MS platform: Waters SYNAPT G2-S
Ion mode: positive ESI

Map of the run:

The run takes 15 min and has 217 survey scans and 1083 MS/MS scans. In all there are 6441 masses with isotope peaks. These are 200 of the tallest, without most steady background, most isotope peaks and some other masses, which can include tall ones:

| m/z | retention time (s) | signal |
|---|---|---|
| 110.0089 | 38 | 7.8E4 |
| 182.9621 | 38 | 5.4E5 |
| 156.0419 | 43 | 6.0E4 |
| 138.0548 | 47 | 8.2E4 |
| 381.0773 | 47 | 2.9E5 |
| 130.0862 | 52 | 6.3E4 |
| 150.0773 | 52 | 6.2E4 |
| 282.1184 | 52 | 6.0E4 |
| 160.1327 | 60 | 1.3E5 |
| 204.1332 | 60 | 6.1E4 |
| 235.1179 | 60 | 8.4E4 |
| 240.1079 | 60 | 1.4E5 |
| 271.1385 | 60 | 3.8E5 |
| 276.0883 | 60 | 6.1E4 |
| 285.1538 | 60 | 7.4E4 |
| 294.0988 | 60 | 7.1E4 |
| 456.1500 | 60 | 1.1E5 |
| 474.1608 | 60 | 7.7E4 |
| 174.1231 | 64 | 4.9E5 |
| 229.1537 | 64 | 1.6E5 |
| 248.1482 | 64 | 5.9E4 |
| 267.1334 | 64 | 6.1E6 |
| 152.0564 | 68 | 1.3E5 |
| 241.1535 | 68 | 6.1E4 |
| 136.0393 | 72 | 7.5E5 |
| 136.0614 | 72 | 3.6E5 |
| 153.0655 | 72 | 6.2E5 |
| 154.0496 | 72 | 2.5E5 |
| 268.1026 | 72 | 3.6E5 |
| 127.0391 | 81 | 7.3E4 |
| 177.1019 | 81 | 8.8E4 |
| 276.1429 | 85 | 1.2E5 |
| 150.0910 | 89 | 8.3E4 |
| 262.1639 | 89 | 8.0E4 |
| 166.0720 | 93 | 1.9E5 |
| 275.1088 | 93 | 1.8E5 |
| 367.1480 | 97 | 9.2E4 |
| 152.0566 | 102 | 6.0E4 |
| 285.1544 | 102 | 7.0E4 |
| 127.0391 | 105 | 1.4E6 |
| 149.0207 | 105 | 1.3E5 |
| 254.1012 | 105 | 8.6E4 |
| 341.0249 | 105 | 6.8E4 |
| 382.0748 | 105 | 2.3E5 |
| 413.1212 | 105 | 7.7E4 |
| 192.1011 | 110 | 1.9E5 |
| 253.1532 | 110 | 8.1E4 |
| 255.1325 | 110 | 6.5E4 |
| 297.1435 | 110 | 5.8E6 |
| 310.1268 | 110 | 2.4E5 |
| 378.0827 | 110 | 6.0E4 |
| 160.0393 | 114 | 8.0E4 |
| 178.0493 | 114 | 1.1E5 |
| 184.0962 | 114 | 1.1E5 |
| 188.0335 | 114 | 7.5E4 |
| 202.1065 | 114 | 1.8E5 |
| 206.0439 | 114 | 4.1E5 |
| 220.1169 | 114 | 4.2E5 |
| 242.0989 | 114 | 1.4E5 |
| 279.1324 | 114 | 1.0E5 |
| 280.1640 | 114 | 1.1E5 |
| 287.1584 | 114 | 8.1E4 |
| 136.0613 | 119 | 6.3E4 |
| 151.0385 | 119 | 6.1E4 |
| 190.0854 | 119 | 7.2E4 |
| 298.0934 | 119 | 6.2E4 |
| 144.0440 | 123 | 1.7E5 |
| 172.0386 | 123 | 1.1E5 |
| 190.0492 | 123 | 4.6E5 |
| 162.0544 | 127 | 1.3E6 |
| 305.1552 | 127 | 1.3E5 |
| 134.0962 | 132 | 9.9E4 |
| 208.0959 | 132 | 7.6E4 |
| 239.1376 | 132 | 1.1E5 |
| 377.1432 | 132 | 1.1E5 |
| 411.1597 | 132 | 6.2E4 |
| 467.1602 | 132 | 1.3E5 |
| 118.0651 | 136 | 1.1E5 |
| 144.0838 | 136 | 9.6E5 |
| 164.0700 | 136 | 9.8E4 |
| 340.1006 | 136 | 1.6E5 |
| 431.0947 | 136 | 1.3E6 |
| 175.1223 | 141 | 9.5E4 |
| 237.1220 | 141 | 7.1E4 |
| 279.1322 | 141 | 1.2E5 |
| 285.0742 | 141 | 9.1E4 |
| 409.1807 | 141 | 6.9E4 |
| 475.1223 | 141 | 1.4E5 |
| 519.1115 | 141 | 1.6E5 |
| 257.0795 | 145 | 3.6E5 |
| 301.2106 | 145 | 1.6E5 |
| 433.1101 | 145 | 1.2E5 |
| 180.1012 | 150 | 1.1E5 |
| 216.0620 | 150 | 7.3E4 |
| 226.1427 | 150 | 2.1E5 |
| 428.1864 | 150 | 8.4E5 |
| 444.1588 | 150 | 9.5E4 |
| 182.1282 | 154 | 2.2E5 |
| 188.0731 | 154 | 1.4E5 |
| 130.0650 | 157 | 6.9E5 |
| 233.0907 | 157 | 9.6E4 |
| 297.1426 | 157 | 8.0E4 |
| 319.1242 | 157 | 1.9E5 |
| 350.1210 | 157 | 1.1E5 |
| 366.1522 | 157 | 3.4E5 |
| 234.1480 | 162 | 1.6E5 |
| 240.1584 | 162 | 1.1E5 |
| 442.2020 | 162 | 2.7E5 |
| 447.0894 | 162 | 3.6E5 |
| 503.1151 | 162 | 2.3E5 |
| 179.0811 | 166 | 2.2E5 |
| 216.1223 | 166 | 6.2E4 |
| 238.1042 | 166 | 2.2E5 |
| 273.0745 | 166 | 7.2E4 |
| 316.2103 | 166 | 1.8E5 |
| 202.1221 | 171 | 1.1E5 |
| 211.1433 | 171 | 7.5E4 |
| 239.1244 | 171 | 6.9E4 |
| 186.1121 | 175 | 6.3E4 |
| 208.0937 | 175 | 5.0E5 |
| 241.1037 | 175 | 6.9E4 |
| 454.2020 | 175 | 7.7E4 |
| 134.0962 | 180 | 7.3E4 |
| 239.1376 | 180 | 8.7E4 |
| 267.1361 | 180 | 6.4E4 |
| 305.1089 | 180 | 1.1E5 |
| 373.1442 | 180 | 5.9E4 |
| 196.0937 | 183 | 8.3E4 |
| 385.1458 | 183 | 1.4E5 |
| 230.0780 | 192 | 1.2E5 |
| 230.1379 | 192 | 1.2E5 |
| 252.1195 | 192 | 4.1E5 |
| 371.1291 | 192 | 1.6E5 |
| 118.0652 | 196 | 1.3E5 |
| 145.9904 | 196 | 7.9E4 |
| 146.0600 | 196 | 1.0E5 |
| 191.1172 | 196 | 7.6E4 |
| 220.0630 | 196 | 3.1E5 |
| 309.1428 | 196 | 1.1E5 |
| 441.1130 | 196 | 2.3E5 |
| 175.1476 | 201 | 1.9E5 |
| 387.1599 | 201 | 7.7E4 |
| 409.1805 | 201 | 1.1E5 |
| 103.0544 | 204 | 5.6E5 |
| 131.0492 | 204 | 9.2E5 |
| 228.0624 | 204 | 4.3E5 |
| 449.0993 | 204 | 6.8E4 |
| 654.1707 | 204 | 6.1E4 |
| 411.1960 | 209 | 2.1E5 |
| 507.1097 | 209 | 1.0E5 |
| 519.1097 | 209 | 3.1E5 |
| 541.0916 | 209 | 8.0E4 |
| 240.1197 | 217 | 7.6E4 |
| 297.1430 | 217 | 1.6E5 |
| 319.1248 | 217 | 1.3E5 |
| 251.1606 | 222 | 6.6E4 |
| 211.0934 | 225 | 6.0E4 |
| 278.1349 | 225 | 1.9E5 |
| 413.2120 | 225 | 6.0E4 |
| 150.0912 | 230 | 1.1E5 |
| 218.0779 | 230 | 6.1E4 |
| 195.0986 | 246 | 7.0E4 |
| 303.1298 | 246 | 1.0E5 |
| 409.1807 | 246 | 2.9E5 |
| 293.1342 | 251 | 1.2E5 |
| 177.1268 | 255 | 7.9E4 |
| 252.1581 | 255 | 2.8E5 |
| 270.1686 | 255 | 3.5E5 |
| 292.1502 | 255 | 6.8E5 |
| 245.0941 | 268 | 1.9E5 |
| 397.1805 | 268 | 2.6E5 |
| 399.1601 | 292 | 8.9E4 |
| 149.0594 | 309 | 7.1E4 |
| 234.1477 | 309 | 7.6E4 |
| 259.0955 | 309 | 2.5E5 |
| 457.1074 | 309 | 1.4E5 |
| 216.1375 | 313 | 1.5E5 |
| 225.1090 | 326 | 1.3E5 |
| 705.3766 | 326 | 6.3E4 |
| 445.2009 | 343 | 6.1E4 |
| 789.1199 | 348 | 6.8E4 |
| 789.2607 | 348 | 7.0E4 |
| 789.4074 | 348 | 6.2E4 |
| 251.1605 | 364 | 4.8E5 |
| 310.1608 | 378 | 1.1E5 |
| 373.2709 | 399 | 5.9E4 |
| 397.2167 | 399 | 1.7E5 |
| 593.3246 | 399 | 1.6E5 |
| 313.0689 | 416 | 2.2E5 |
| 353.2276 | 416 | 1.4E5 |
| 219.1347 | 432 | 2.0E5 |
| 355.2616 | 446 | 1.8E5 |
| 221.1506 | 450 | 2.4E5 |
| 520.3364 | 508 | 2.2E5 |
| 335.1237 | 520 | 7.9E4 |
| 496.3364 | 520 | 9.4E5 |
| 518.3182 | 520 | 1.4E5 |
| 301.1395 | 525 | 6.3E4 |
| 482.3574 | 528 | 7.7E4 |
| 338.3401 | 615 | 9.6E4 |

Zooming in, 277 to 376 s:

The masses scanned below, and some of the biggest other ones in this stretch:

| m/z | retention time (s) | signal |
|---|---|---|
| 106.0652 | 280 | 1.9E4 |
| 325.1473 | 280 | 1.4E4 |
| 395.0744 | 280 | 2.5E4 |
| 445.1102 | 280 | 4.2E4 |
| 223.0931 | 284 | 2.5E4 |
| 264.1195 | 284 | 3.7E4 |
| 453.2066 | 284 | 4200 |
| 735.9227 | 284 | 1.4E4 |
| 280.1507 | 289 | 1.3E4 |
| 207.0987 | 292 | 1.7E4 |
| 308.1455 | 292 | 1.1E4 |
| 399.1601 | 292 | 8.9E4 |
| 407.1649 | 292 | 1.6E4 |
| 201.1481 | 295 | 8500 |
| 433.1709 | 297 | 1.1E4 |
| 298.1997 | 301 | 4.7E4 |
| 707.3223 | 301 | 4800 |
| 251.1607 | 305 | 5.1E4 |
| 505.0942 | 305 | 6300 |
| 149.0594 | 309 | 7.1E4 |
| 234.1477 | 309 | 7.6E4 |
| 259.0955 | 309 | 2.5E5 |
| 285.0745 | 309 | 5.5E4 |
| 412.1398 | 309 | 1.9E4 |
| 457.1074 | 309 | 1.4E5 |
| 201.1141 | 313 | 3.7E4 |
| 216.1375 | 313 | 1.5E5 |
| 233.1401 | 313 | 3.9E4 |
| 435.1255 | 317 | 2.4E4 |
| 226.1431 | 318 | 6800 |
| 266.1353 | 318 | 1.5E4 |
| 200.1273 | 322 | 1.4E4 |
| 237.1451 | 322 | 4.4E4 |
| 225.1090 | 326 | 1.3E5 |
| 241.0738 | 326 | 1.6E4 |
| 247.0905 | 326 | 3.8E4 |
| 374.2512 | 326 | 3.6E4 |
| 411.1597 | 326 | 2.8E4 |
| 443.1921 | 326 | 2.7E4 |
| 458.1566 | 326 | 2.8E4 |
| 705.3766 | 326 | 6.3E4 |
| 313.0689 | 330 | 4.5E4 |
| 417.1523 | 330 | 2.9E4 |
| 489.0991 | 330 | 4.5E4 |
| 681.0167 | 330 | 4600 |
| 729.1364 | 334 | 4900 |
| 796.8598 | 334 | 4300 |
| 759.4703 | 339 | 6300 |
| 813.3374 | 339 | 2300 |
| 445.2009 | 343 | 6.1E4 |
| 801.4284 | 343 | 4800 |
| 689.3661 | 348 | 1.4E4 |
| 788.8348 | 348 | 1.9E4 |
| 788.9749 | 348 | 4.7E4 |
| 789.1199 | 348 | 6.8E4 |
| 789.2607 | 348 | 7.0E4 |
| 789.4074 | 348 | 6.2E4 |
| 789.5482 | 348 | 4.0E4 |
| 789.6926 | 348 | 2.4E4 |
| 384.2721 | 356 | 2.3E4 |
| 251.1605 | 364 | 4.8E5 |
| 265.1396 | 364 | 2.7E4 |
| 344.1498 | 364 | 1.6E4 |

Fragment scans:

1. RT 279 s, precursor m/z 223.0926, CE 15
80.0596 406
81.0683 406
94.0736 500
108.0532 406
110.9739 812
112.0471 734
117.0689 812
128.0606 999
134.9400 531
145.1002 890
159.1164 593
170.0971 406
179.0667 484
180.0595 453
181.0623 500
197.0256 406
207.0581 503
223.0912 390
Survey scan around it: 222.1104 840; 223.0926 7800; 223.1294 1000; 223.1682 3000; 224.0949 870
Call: The ion at 112.0471 would be the monomer if this is a proton-bound dimer. No formula scored well. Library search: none.

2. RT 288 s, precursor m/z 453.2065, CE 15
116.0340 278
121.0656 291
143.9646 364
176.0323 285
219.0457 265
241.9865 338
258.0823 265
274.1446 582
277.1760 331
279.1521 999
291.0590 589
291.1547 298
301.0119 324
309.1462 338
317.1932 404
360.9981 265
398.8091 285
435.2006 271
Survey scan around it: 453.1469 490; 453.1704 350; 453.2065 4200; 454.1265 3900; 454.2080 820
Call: Losses from the precursor: C6H10O5 to 291.1547, C6H8O6 to 277.1760. Low-mass fragments fit 121.0656 C8H9O+, 116.0340 C4H6NO3+. No formula scored well. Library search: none.

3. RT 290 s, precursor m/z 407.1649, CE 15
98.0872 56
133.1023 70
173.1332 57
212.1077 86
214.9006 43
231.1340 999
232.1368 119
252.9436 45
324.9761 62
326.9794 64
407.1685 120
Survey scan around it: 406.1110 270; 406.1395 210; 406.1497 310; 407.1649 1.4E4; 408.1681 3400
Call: Losses from the precursor: C6H8O6 to 231.1340. Low-mass fragments fit 173.1332 C13H17+. No formula scored well. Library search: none.

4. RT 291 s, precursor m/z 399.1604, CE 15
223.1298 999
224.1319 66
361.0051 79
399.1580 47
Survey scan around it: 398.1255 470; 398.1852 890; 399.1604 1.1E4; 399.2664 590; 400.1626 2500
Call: Tentative composition C17H28NaO9+.
Peak formulas, by exact mass: 399.1580 C17H28NaO9+ (precursor); 223.1298 C11H20NaO3+

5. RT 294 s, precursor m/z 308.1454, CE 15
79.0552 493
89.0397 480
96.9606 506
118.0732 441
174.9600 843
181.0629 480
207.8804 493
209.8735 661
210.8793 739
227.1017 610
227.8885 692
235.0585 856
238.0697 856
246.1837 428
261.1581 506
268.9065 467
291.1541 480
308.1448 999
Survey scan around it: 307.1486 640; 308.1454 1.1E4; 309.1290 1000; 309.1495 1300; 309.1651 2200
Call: Tentative composition C14H23NNaO5+. This ion alone may not settle the call. Much of the strong signal is not assigned to this ion.

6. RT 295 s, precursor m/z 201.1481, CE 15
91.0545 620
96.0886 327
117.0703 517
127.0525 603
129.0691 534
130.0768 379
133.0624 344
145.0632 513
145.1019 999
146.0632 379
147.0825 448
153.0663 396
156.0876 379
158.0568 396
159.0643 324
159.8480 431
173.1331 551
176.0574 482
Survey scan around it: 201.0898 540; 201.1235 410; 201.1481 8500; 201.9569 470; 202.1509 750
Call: Tentative composition C11H21O3+. Much of the strong signal is not assigned to this ion.

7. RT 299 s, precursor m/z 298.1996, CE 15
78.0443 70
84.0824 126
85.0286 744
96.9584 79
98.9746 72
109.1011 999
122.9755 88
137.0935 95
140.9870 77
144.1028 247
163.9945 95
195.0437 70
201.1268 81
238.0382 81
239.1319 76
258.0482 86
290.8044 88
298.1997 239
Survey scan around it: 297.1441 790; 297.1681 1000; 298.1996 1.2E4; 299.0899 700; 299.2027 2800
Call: The ion is C16H28NO4+. Likely class: Fatty Acyls.
Peak formulas, by exact mass: 298.1997 C16H28NO4+ (precursor); 201.1268 C14H17O+; 144.1028 C7H14NO2+; 109.1011 C8H13+; 85.0286 C4H5O2+

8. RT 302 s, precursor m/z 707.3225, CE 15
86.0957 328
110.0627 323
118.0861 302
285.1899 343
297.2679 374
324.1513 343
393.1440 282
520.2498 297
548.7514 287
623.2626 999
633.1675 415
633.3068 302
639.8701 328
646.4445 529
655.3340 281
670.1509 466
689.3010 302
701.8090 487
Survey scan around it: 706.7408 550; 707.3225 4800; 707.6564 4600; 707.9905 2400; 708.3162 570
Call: Low-mass fragments fit 118.0861 C5H12NO2+, 86.0957 C5H12N+. No formula scored well. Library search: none. The spectrum may be mixed.

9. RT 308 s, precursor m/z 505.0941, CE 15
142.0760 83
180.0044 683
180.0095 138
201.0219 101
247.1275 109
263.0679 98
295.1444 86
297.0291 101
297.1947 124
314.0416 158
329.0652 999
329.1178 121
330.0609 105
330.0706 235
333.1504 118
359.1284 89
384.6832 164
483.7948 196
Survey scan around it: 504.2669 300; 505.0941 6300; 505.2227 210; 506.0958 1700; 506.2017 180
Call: Tentative composition C23H21O13+.
Peak formulas, by exact mass: 329.0652 C17H13O7+; 314.0416 C16H10O7+•; 263.0679 C17H11O3+

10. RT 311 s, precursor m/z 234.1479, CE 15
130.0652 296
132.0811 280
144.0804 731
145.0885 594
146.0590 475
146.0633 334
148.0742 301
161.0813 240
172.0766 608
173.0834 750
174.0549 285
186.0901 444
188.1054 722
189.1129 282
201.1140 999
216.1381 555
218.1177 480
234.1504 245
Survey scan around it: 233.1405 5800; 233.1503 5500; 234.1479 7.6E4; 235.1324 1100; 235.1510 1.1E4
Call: The ion is C14H20NO2+.
Peak formulas, by exact mass: 234.1504 C14H20NO2+ (precursor); 218.1177 C13H16NO2+ (loss of CH4); 216.1381 C14H18NO+ (loss of H2O); 201.1140 C13H15NO+•; 188.1054 C12H14NO+ (loss of C2H6O); 186.0901 C12H12NO+; 173.0834 C11H11NO+•; 172.0766 C11H10NO+; 146.0590 C9H8NO+ (loss of C5H12O); 145.0885 C10H11N+•; 144.0804 C10H10N+ (loss of C4H10O2); 132.0811 C9H10N+; 130.0652 C9H8N+

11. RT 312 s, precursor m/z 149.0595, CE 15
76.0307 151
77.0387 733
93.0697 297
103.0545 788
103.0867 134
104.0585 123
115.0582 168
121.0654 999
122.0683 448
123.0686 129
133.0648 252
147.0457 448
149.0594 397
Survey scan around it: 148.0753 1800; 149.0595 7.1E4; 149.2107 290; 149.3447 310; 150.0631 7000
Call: C9H9O2+; most likely C9H8O2 as [M+H]+. No structure assigned.
Peak formulas, by exact mass: 149.0594 C9H9O2+ (precursor); 121.0654 C8H9O+ (loss of CO); 103.0545 C8H7+ (loss of CH2O2); 93.0697 C7H9+ (loss of C2O2); 77.0387 C6H5+ (loss of C3H4O2); 76.0307 C6H4+•

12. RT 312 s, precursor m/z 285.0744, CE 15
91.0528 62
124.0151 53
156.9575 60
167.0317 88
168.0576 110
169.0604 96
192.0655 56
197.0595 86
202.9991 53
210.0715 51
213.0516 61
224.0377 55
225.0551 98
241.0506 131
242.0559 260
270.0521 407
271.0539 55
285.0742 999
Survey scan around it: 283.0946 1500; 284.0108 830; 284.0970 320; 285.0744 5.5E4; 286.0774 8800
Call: The ion is C16H13O5+.
Structure candidates, most likely first: Glycitein, COc1cc2c(=O)c(-c3ccc(O)cc3)coc2cc1O as [M+H]+ 5%; 2-(3-hydroxy-4-methoxyphenyl)chromenylium-5,7-diol, COc1ccc(-c2ccc3c(O)cc(O)cc3[o+]2)cc1O as [M]+ 4%; biochanin A, COc1ccc(-c2coc3cc(O)cc(O)c3c2=O)cc1 as [M+H]+ 4%; something else 87%
Peak formulas, by exact mass: 285.0742 C16H13O5+ (precursor); 270.0521 C15H10O5+•; 242.0559 C14H10O4+•; 241.0506 C14H9O4+ (loss of C2H4O); 225.0551 C14H9O3+ (loss of C2H4O2); 197.0595 C13H9O2+ (loss of C3H4O3); 168.0576 C12H8O+•; 124.0151 C6H4O3+•

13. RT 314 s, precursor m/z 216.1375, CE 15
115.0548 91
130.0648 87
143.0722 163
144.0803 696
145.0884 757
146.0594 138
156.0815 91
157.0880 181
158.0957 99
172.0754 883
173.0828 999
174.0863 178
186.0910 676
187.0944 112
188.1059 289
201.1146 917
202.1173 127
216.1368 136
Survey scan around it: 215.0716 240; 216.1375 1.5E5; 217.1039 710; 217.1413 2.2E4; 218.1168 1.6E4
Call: Comes out with scan 10, whose fragments include this mass, so it may be a piece formed before the scan. Without that clue: The ion is C14H18NO+.
Peak formulas, by exact mass: 216.1368 C14H18NO+ (precursor); 201.1146 C13H15NO+•; 188.1059 C12H14NO+ (loss of C2H4); 186.0910 C12H12NO+ (loss of C2H6); 173.0828 C11H11NO+•; 172.0754 C11H10NO+ (loss of C3H8); 158.0957 C11H12N+ (loss of C3H6O); 157.0880 C11H11N+•; 156.0815 C11H10N+ (loss of C3H8O); 146.0594 C9H8NO+ (loss of C5H10); 145.0884 C10H11N+•; 144.0803 C10H10N+ (loss of C4H8O); 143.0722 C10H9N+•; 130.0648 C9H8N+ (loss of C5H10O); 115.0548 C9H7+

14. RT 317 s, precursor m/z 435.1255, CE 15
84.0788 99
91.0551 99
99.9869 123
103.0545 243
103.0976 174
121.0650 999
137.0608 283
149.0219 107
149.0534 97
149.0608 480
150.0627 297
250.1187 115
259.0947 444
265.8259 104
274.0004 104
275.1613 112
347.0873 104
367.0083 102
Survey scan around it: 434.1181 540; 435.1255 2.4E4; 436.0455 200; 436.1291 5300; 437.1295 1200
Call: Tentative composition C21H23O10+.
Peak formulas, by exact mass: 259.0947 C15H15O4+; 250.1187 C14H18O4+•; 149.0219 C8H5O3+; 121.0650 C8H9O+; 103.0545 C8H7+; 91.0551 C7H7+

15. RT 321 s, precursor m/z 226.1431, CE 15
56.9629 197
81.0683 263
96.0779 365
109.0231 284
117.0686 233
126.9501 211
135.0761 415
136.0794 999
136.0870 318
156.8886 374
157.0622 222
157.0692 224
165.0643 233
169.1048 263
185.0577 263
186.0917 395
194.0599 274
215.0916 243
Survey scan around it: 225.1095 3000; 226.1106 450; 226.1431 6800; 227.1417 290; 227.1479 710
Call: Tentative composition C12H20NO3+. Much of the strong signal is not assigned to this ion.

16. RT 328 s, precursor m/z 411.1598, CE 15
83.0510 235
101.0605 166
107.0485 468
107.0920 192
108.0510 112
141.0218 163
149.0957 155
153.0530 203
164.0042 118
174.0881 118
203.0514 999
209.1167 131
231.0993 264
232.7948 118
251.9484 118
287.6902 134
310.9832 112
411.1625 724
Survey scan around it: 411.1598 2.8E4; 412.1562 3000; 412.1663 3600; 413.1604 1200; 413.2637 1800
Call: Losses from the precursor: C6H12O6 to 231.0993. Low-mass fragments fit 101.0605 C5H9O2+. No formula scored well. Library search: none.

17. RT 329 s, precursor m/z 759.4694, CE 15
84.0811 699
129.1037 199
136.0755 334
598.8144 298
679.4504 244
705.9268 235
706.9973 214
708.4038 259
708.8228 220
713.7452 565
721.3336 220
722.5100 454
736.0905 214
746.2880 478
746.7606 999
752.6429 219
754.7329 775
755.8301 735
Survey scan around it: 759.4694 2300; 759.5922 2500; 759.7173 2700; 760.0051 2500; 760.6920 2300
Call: Low-mass fragments fit 84.0811 C5H10N+. No formula scored well. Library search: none. The spectrum may be mixed.

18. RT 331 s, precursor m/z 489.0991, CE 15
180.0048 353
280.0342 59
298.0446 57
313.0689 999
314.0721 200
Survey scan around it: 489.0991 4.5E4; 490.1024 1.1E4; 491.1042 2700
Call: C23H21O12+; most likely C23H20O12 as [M+H]+. No structure assigned.
Structure candidates for C23H20O12 [M+H]+, most likely first: COc1c2c(cc3occ(-c4ccccc4OC4OC(C(=O)O)C(O)C(O)C4O)c(=O)c13)OCO2 (in silico) 10%; something else 90%
Peak formulas, by exact mass: 313.0689 C17H13O6+

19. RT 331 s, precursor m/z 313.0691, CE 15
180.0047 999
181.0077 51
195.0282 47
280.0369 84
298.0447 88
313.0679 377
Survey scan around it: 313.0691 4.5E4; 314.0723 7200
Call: Comes out with scan 18, which has this ion among its fragments, so it may be a piece formed before the scan. Going by this scan only: C17H13O6+; most likely C17H12O6 as [M+H]+. No structure assigned.
Structure candidates for C17H12O6 [M+H]+, most likely first: Betavulgarin, COc1c2c(cc3occ(-c4ccccc4O)c(=O)c13)OCO2 20%; Irisone A, COc1ccccc1-c1coc2cc3c(c(O)c2c1=O)OCO3 5%; COc1c2c(cc3oc(-c4ccccc4O)cc(=O)c13)OCO2 (in silico) 4%; something else 71%
Peak formulas, by exact mass: 313.0679 C17H13O6+ (precursor); 195.0282 C9H7O5+

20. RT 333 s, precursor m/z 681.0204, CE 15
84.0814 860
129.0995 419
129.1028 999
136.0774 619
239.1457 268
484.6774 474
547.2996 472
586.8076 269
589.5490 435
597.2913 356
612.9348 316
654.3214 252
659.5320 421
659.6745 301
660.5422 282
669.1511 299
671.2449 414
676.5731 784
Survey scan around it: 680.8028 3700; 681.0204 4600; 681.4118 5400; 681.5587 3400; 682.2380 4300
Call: Low-mass fragments fit 129.1028 C6H13N2O+, 84.0814 C5H10N+. No formula scored well. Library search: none. The spectrum may be mixed.

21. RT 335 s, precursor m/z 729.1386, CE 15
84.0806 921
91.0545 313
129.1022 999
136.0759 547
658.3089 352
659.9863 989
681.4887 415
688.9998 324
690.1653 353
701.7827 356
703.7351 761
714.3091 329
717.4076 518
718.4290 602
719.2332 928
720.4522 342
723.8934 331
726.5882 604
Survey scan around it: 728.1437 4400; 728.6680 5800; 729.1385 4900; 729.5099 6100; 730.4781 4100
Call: Low-mass fragments fit 91.0545 C7H7+, 84.0806 C5H10N+. No formula scored well. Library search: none. The spectrum may be mixed.

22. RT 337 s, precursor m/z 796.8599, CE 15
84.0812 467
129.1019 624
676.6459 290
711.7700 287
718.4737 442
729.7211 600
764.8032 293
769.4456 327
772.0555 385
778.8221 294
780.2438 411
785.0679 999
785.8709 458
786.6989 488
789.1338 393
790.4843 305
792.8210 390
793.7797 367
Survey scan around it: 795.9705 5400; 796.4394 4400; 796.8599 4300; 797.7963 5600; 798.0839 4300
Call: Low-mass fragments fit 84.0812 C5H10N+. No formula scored well. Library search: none. The spectrum may be mixed.

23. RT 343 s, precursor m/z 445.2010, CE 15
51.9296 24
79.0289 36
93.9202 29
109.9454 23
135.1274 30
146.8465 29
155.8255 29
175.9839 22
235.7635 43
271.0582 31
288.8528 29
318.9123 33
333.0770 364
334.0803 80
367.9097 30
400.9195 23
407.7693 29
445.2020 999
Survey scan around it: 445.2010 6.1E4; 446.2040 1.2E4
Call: Tentatively 1-Octen-3-yl primeveroside, C=CC(CCCCC)OC1OC(COC2OCC(O)C(O)C2O)C(O)C(O)C1O or a related isomer (C19H34O10, [M+Na]+). Likely class: Fatty Acyls. This scan alone may not settle the call.
Structure candidates for C19H34O10 [M+Na]+, most likely first: 1-Octen-3-yl primeveroside, C=CC(CCCCC)OC1OC(COC2OCC(O)C(O)C2O)C(O)C(O)C1O 30%; something else 70%
Peak formulas, by exact mass: 445.2020 C19H34NaO10+ (precursor); 333.0770 C11H18NaO10+

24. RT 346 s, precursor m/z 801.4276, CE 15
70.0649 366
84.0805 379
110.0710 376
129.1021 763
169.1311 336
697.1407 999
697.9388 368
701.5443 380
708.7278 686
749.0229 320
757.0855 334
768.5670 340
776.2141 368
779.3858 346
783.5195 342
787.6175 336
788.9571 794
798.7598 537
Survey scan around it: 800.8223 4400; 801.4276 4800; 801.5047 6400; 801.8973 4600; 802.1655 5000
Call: Low-mass fragments fit 84.0805 C5H10N+, 70.0649 C4H8N+. No formula scored well. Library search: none. The spectrum may be mixed.

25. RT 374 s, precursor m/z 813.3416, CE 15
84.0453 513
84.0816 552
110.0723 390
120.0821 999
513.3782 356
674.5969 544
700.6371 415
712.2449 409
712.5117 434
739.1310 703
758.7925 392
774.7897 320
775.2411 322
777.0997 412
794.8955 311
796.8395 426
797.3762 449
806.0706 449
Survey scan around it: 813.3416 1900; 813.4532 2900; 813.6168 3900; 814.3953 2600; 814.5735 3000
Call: Low-mass fragments fit 84.0816 C5H10N+, 84.0453 C4H6NO+. No formula scored well. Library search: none. The spectrum may be mixed.

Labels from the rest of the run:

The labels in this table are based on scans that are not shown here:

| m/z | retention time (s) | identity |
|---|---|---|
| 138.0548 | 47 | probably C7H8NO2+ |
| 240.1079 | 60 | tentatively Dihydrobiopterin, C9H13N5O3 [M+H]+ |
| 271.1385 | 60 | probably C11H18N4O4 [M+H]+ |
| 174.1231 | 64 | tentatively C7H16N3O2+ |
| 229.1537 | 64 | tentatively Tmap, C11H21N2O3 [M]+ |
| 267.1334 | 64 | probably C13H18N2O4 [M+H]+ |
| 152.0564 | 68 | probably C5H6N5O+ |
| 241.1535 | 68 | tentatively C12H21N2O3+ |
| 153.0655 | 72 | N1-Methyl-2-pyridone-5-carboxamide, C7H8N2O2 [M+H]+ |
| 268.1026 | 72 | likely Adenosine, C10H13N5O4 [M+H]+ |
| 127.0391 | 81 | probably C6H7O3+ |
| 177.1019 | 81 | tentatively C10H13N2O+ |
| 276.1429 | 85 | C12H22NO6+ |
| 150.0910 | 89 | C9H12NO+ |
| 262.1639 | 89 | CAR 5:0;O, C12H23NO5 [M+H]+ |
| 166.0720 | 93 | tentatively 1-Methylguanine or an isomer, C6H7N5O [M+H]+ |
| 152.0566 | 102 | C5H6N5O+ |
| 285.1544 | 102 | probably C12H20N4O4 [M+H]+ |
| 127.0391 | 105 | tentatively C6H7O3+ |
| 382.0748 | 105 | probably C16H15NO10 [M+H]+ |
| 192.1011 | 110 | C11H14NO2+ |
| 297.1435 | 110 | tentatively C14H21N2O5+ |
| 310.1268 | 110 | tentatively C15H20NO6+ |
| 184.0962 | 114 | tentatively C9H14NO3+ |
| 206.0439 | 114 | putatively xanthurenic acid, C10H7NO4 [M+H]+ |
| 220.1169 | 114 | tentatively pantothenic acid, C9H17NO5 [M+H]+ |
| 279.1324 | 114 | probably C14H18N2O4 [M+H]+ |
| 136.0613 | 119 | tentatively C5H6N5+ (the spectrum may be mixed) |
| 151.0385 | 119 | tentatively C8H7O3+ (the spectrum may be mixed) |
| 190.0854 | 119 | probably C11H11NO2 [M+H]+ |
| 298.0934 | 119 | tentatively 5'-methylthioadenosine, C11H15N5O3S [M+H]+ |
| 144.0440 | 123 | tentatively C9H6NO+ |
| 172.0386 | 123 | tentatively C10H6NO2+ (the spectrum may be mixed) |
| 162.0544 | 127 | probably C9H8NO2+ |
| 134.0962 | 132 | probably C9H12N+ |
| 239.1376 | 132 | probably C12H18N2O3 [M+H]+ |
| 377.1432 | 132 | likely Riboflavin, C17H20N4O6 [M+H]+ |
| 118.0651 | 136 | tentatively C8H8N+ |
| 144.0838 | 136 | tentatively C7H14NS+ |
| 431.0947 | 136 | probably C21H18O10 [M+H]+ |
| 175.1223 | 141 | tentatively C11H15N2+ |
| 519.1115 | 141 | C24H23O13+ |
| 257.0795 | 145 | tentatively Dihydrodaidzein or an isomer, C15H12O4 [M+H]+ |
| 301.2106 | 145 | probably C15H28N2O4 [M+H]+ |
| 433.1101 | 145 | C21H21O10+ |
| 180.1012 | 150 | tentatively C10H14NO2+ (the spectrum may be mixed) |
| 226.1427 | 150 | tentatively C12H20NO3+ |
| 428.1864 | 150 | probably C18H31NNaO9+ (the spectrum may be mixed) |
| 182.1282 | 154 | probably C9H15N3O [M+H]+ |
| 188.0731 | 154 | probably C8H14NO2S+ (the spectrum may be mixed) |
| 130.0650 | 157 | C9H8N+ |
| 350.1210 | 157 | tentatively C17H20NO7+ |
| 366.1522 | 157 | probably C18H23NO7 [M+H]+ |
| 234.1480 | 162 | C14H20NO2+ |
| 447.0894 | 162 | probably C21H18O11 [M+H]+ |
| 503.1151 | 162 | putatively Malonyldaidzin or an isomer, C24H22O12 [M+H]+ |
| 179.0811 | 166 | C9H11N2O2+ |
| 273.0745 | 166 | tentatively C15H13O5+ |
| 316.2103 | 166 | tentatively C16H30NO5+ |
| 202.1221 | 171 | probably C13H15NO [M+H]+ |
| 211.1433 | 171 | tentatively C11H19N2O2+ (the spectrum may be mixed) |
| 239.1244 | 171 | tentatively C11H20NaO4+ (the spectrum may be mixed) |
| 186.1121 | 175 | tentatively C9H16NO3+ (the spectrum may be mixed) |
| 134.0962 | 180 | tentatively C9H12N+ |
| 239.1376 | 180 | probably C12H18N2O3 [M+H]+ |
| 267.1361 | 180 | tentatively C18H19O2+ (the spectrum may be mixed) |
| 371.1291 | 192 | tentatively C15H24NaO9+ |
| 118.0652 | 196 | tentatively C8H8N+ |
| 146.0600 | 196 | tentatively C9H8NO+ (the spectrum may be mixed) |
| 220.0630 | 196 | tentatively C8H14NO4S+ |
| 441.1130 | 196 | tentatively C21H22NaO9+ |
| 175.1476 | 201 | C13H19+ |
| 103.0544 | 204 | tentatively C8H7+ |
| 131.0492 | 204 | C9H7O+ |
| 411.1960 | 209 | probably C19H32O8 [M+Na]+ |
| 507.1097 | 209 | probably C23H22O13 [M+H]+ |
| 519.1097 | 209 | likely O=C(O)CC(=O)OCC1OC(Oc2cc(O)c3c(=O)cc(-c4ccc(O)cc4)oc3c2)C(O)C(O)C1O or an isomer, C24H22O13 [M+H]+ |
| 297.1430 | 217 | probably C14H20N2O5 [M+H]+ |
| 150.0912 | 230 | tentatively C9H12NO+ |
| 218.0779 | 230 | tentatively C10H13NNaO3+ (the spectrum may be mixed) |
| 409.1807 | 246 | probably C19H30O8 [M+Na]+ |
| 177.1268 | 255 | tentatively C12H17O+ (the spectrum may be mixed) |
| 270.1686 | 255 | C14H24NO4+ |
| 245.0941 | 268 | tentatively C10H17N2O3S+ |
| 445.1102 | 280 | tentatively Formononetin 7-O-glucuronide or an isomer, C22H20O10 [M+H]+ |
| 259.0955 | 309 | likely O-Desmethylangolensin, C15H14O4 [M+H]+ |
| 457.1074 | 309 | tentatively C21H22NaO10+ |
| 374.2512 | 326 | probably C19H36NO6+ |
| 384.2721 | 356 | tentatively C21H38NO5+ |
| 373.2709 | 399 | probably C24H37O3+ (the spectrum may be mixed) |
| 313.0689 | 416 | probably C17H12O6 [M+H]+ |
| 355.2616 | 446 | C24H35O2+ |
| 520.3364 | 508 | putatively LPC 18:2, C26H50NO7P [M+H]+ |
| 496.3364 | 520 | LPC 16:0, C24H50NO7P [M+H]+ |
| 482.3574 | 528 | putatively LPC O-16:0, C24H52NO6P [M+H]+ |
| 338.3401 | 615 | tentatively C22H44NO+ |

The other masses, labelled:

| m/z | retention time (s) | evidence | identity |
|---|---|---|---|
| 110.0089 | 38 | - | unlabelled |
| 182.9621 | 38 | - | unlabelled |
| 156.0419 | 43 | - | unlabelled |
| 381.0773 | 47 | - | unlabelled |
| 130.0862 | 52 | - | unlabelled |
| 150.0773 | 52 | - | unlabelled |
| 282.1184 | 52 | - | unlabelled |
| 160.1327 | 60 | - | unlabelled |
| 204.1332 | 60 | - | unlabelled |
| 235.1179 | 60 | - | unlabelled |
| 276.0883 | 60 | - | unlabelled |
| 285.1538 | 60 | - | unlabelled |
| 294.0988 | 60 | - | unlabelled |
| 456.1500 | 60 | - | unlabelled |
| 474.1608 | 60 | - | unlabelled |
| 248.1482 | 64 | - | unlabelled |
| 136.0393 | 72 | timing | probably [M+H-NH3]+ of the molecule that gives 153.0655 (N1-Methyl-2-pyridone-5-carboxamide) |
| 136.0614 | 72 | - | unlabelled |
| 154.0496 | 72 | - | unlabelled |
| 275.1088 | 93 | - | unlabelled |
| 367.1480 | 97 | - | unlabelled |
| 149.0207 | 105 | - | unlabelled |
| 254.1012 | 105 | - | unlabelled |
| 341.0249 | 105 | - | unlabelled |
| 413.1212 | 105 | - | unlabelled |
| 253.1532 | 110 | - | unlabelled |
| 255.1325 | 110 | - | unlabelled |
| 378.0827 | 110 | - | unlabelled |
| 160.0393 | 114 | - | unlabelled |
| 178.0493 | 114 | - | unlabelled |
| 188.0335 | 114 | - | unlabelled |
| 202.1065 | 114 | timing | probably [M+H-H2O]+ of the molecule that gives 220.1169 (tentatively pantothenic acid) |
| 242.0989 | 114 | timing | probably [M+Na]+ of the molecule that gives 220.1169 (tentatively pantothenic acid) |
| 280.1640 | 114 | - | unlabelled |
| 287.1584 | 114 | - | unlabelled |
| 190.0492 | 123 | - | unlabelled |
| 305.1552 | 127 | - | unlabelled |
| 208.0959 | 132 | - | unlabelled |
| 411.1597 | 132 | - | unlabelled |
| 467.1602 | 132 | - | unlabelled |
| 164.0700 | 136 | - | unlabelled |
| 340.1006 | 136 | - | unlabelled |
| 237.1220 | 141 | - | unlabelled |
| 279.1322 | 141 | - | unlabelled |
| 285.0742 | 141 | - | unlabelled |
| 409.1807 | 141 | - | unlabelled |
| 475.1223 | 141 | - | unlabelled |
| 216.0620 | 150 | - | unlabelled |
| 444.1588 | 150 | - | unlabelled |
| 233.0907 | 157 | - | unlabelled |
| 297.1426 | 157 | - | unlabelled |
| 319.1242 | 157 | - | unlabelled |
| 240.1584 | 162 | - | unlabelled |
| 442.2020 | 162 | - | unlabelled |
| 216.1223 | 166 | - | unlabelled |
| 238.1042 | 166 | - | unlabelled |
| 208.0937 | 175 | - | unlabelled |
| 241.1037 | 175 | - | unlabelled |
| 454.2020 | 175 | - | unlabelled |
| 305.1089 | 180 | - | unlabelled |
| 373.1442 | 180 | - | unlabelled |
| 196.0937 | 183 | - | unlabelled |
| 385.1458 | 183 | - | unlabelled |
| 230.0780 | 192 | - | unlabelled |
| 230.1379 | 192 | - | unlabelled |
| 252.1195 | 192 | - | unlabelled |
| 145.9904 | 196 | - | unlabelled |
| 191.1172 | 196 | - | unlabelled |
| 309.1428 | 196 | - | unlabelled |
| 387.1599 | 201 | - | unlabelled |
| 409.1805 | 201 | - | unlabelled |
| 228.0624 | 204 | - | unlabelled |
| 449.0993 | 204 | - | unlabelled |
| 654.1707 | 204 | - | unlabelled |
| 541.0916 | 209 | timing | probably [M+Na]+ of the molecule that gives 519.1097 (C24H22O13) |
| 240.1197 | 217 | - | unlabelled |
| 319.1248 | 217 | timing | probably [M+Na]+ of the molecule that gives 297.1430 (C14H20N2O5) |
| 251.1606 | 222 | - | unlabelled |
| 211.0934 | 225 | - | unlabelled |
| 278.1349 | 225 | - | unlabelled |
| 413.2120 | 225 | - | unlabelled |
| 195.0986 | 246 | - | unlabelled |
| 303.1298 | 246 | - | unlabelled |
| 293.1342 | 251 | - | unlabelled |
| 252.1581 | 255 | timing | probably [M+H-H2O]+ of the molecule that gives 270.1686 (C14H23NO4) |
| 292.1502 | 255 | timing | probably [M+Na]+ of the molecule that gives 270.1686 (C14H23NO4) |
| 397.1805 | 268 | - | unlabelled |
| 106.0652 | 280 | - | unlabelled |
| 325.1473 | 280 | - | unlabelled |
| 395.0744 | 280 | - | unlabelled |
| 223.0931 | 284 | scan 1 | unlabelled |
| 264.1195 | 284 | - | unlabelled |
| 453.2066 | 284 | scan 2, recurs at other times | unlabelled (perhaps background, or a peak's tail) |
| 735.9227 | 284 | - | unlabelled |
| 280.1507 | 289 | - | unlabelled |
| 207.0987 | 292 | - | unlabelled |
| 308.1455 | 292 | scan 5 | tentatively C14H23NNaO5+ (the spectrum may be mixed) |
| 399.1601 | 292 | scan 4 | tentatively C17H28NaO9+ |
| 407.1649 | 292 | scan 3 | unlabelled |
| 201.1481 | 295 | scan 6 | tentatively C11H21O3+ (the spectrum may be mixed) |
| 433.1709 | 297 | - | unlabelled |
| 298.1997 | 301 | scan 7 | C16H28NO4+ |
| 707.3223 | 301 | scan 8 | unlabelled |
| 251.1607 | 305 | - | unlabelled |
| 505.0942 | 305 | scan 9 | tentatively C23H21O13+ |
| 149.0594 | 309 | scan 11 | probably C9H8O2 [M+H]+ |
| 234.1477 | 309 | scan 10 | C14H20NO2+ |
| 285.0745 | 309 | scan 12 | C16H13O5+ |
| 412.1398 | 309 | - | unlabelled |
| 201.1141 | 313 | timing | probably an in-source fragment of the molecule that gives 234.1477 (C14H20NO2+) |
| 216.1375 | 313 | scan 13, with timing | C14H18NO+, probably an in-source fragment of the molecule that gives 234.1477 (C14H20NO2+) |
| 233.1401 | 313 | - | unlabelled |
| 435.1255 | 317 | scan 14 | tentatively C21H23O10+ |
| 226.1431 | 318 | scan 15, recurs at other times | tentatively C12H20NO3+ (the spectrum may be mixed) (perhaps background, or a peak's tail) |
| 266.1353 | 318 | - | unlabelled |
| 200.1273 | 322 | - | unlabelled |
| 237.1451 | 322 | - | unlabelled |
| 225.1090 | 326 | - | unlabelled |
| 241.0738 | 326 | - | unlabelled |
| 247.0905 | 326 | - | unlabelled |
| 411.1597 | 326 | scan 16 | unlabelled |
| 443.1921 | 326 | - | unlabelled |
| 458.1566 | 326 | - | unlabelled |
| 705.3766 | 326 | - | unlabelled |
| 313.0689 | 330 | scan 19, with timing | C17H13O6+, probably an in-source fragment of the molecule that gives 489.0991 (C23H20O12) |
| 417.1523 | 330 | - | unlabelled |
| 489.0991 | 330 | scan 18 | probably C23H20O12 [M+H]+ |
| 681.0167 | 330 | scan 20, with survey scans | probably an isotope peak of 680.6767 |
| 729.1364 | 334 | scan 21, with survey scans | probably an isotope peak of 728.8076 |
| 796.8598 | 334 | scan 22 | unlabelled |
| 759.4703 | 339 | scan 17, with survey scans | probably an isotope peak of 759.1386 |
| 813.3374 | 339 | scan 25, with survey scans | probably an isotope peak of 812.9932 |
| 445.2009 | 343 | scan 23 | tentatively 1-Octen-3-yl primeveroside or an isomer, C19H34O10 [M+Na]+ |
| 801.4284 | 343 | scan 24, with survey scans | probably an isotope peak of 801.0929 |
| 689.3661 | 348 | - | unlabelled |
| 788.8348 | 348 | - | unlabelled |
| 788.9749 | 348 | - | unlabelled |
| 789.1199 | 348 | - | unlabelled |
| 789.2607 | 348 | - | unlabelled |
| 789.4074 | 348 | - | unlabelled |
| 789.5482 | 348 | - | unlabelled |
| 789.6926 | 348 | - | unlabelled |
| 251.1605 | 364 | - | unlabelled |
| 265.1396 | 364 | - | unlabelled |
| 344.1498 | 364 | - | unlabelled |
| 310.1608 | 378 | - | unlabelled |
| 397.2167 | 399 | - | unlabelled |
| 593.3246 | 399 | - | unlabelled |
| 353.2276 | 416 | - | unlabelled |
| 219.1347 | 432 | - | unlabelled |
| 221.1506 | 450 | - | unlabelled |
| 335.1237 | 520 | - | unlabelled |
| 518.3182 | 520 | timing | probably [M+Na]+ of the molecule that gives 496.3364 (LPC 16:0) |
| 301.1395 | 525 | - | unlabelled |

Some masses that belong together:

- At 72 s, 2 masses probably come from one molecule, N1-Methyl-2-pyridone-5-carboxamide (C7H8N2O2): 153.0655 [M+H]+ and 136.0393 [M+H-NH3]+.
- At 114 s, 3 masses probably come from one molecule, tentatively pantothenic acid (C9H17NO5): 220.1169 [M+H]+, 242.0989 [M+Na]+ and 202.1065 [M+H-H2O]+.
- At 209 s, 2 masses probably come from one molecule, likely O=C(O)CC(=O)OCC1OC(Oc2cc(O)c3c(=O)cc(-c4ccc(O)cc4)oc3c2)C(O)C(O)C1O or an isomer (C24H22O13): 519.1097 [M+H]+ and 541.0916 [M+Na]+.
- At 217 s, 2 masses probably come from one molecule, C14H20N2O5: 297.1430 [M+H]+ and 319.1248 [M+Na]+.
- At 255 s, 3 masses probably come from one molecule, C14H23NO4: 270.1686 [M+H]+, 292.1502 [M+Na]+ and 252.1581 [M+H-H2O]+.
- At 330 s, 2 masses probably come from one molecule, C23H20O12: 489.0991 [M+H]+ and 313.0689 fragment.
- At 520 s, 2 masses probably come from one molecule, LPC 16:0 (C24H50NO7P): 496.3364 [M+H]+ and 518.3182 [M+Na]+.